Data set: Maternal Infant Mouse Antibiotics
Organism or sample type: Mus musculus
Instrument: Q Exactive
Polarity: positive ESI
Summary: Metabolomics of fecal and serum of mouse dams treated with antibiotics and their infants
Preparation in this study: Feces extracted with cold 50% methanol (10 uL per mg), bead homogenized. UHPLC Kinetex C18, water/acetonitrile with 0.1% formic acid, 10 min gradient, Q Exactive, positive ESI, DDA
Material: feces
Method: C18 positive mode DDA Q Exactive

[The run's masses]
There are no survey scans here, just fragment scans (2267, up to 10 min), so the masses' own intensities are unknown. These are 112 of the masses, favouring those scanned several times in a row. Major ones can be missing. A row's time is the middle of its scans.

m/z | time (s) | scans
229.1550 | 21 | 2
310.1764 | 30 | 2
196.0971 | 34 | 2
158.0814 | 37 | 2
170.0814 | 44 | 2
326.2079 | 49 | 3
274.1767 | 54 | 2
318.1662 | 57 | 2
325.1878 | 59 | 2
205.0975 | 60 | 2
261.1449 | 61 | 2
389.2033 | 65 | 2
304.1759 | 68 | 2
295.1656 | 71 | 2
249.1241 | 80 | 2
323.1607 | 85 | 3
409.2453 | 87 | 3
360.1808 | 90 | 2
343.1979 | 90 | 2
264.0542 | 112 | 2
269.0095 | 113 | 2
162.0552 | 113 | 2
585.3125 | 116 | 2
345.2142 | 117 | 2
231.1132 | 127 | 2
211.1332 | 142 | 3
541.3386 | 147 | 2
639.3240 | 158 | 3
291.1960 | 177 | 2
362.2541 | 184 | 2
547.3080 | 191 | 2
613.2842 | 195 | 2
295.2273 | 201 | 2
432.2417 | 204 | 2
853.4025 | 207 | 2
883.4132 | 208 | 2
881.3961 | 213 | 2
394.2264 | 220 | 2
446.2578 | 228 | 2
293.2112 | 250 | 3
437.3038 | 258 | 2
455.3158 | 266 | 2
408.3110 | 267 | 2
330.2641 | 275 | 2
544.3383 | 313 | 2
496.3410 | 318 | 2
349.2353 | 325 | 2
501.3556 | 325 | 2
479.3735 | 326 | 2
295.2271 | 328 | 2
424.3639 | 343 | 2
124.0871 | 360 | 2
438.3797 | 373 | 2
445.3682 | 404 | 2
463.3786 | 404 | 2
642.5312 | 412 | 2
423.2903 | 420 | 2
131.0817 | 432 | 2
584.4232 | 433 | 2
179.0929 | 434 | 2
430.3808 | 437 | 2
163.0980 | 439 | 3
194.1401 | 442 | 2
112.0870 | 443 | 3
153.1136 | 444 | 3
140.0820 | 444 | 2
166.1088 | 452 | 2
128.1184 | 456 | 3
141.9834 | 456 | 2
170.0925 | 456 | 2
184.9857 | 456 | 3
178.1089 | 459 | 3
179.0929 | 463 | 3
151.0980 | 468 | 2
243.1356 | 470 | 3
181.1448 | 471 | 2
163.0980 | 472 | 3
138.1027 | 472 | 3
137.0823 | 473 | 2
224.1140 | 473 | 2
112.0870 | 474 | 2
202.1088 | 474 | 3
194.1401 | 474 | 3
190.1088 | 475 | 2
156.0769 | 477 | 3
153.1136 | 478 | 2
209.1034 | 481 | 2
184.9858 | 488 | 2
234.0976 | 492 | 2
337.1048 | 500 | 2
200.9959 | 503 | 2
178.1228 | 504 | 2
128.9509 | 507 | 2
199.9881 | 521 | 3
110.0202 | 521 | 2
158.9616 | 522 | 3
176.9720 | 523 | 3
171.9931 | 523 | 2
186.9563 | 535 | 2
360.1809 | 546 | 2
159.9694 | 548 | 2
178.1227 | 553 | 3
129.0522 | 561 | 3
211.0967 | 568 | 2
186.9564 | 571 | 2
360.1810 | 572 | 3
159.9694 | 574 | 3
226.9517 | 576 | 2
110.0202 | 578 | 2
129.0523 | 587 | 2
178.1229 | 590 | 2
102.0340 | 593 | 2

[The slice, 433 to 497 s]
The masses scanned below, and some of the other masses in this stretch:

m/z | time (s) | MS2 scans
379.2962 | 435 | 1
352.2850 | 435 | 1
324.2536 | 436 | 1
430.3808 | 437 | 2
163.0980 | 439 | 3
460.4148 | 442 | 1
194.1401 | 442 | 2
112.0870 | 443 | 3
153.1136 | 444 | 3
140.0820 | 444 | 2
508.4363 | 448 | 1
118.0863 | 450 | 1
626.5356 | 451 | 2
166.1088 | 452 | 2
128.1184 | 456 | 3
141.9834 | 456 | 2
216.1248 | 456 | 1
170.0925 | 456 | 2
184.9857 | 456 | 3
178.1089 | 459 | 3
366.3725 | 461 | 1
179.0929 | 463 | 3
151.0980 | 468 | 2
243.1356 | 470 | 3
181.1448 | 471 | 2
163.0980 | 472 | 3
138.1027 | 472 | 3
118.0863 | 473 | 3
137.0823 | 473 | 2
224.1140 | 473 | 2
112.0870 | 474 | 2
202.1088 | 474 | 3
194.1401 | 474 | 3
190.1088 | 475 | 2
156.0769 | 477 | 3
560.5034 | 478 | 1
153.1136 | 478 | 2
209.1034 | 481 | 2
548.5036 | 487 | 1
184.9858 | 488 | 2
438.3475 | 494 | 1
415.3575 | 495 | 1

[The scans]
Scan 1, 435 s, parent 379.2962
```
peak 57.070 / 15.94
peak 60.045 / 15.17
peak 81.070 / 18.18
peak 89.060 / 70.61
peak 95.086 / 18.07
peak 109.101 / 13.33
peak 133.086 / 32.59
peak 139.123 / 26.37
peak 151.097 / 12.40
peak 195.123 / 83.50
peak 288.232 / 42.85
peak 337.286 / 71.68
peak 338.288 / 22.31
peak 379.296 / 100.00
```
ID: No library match. Formula: undetermined. Losses from the precursor: C2H2O to 337.286, C3H9NO2 to 288.232. Fragments with one fitting formula: 139.123 C8H15N2+, 95.086 C7H11+, 89.060 C4H9O2+, 81.070 C6H9+, 57.070 C4H9+. Often a marker: 89.060 (polyethylene glycol unit); isomers are possible.

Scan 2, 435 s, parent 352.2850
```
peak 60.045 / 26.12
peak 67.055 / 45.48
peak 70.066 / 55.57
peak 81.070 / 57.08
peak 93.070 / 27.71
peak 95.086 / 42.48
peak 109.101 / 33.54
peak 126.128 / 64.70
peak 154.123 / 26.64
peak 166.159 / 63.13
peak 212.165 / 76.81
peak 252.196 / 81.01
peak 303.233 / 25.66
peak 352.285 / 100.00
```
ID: Assigned product ions: 252.196 C15H26NO2+, 212.165 C12H22NO2+, 126.128 C8H16N+. The ion is C21H38NO3+. Estimated probability 0.98.

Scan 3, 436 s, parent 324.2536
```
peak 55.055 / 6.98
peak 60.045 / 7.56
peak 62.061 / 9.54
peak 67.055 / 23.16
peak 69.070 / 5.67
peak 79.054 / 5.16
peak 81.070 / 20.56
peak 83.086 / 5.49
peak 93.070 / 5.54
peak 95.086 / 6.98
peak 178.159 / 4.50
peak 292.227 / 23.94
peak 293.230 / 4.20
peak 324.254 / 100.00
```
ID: Assigned product ions: 292.227 C18H30NO2+, 81.070 C6H9+, 67.055 C5H7+, 62.061 C2H8NO+, 60.045 C2H6NO+, 55.055 C4H7+. The ion is C19H34NO3+. Estimated probability 0.99.

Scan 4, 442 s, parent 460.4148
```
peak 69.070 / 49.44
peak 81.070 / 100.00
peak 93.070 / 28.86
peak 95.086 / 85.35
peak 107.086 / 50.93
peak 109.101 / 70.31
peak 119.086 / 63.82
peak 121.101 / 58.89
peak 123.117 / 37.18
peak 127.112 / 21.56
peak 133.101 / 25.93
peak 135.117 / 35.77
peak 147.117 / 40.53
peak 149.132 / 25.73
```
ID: Assigned ions: 95.086 C7H11+, 81.070 C6H9+. C30H54NO2+; most likely C30H50O2 as [M+NH4]+. No structure assigned. Estimated probability 0.95.
Chance of each structure for C30H50O2 [M+NH4]+: diepoxysqualene, CC(=CCCC=C(C)CCC=C(C)CCC1OC1(C)C)CCC=C(C)CCC1OC1(C)C, p=20%; CC(=CCCC=C(C)CCC1OC1(C)C)CCC=C(C)CCC=C(C)CCC1OC1(C)C, p=3%; other, p=77%

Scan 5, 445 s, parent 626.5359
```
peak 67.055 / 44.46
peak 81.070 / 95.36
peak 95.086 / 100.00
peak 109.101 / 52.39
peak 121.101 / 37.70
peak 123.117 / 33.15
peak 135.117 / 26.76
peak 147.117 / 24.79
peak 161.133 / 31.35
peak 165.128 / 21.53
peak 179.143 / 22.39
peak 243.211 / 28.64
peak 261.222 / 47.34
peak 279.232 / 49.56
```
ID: Fragments: 279.232 C18H31O2+, 109.101 C8H13+, 95.086 C7H11+, 81.070 C6H9+. C37H72NO6+; most likely C37H68O6 as [M+NH4]+. No structure assigned. Estimated probability 0.97.
Chance of each structure for C37H68O6 [M+NH4]+: CCCCCCC(O)CC=CCCCCCCCC(=O)OCOC(=O)CCCCCCCC=CCC(O)CCCCCC, p=9%; CCCCCC=CCC(O)CCCCCCCCC(=O)OCOC(=O)CCCCCCCCC(O)CC=CCCCCC, p=5%; other, p=86%

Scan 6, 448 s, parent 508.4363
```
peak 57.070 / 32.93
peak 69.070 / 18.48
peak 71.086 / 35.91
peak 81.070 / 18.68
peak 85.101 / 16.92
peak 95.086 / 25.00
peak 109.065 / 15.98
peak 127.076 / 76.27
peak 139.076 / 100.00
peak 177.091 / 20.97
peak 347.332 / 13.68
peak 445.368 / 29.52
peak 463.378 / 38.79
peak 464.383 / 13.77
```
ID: Assigned ions: 139.076 C8H11O2+, 127.076 C7H11O2+. The ion is C31H58NO4+. Estimated probability 0.98.

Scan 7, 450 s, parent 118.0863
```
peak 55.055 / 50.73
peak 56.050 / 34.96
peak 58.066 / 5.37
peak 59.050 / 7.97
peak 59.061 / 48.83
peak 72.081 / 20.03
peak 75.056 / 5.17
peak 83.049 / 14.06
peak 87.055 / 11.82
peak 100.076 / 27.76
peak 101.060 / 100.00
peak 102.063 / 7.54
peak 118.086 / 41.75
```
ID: Peaks explained: 101.060 C5H9O2+, 100.076 C5H10NO+, 83.049 C5H7O+, 72.081 C4H10N+, 56.050 C3H6N+, 55.055 C4H7+. The ion is C5H12NO2+. Estimated probability 1.00.

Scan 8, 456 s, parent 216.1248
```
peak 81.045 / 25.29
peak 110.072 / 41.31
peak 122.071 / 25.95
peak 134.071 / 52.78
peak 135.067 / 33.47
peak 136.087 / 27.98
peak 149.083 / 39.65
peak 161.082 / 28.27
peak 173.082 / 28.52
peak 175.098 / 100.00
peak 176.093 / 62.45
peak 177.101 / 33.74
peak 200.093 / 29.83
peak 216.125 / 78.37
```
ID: Peaks explained: 176.093 C8H10N5+, 175.098 C9H11N4+, 134.071 C7H8N3+. Best ion formula, uncertain: C11H14N5+. Estimated probability 0.79.

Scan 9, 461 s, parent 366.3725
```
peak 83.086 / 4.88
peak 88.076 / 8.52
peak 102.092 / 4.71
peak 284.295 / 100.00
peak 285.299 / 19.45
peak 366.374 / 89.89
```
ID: Fragment formulas: 284.295 C18H38NO+, 102.092 C5H12NO+, 88.076 C4H10NO+, 83.086 C6H11+. [M+H]+ of C24H47NO; probably N-cyclohexyloctadecanamide, CCCCCCCCCCCCCCCCCC(=O)NC1CCCCC1 or a near isomer. Estimated probability 0.78.

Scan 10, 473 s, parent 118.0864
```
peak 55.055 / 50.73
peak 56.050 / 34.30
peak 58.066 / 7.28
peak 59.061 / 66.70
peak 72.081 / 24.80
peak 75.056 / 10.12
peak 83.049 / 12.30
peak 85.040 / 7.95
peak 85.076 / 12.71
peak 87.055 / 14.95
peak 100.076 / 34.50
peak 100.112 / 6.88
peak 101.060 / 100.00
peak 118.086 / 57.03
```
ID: Assigned product ions: 101.060 C5H9O2+, 100.076 C5H10NO+, 56.050 C3H6N+, 55.055 C4H7+. The ion is C5H12NO2+. Estimated probability 1.00.

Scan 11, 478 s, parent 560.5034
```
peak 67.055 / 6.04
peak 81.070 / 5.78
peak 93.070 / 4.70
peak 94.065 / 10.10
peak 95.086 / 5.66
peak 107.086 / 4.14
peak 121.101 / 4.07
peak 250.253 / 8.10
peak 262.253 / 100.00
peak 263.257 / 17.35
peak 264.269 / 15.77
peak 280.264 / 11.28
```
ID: C36H66NO3+; most likely C36H65NO3 as [M+H]+. No structure assigned. Estimated probability 0.91.

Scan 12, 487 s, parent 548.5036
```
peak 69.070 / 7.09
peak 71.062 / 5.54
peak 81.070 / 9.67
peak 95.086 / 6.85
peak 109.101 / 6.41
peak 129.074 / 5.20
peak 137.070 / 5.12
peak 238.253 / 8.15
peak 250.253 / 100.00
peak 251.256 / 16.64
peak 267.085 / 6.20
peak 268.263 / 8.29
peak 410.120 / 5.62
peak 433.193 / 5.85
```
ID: Fragment formulas: 268.263 C17H34NO+, 250.253 C17H32N+, 238.253 C16H32N+, 95.086 C7H11+, 81.070 C6H9+, 69.070 C5H9+. A weak lead: Cer 35:3;O2, C35H65NO3, [M+H]+. Estimated probability 0.52.

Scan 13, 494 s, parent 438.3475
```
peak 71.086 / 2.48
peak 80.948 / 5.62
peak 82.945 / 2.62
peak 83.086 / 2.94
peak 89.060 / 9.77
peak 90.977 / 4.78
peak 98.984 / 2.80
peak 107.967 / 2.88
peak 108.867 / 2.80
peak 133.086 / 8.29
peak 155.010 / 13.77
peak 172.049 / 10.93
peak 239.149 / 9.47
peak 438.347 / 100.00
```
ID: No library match. Formula: undetermined. Fragments with one fitting formula: 89.060 C4H9O2+, 83.086 C6H11+, 71.086 C5H11+. Often a marker: 89.060 (polyethylene glycol unit); isomers are possible.

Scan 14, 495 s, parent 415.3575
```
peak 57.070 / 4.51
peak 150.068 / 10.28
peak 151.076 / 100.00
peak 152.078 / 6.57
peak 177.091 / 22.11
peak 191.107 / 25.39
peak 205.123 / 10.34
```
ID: Best ion formula, uncertain: C28H47O2+. Estimated probability 0.58.
Chance of each structure for C28H46O2 [M+H]+: dehydro-gamma-tocopherol, Cc1c(O)cc2c(c1C)OC(C)(CCCC(C)CCCC(C)CCCC(C)C)C=C2, p=8%; CC(=CCCC(C)CCCC1(C)CCc2c(C)c(O)cc(C)c2O1)CCCC(C)C, p=6%; other, p=86%

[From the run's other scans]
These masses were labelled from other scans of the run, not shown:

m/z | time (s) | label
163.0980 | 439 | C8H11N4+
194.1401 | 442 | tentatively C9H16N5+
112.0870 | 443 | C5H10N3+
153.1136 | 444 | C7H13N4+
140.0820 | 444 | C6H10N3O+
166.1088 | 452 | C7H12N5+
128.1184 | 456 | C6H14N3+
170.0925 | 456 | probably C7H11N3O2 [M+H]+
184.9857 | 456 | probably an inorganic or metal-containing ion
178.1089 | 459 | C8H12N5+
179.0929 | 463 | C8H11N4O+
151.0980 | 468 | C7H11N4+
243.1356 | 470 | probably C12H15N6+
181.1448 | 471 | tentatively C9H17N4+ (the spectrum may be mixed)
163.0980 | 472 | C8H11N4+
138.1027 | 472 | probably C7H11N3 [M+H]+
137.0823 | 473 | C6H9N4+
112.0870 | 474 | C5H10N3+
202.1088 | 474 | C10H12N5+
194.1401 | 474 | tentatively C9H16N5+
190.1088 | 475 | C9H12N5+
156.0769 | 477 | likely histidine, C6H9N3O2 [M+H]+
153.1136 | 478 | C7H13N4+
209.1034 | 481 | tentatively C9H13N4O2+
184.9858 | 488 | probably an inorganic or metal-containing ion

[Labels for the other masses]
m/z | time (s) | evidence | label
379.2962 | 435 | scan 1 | not assigned
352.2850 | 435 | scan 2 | C21H38NO3+
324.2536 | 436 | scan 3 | C19H34NO3+
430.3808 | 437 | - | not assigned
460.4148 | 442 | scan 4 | probably C30H50O2 [M+NH4]+
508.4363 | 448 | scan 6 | C31H58NO4+
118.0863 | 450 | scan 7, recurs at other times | C5H12NO2+ (perhaps background, or a peak's tail)
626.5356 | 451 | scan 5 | probably C37H68O6 [M+NH4]+
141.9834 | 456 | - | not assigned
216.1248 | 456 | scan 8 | tentatively C11H14N5+
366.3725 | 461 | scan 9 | likely N-cyclohexyloctadecanamide or an isomer, C24H47NO [M+H]+, usually a lab contaminant
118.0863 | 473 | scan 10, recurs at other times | C5H12NO2+ (perhaps background, or a peak's tail)
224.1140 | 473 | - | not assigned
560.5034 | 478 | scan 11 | probably C36H65NO3 [M+H]+
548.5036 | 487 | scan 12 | tentatively Cer 35:3;O2, C35H65NO3 [M+H]+
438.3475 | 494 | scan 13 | not assigned
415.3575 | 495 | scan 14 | tentatively C28H47O2+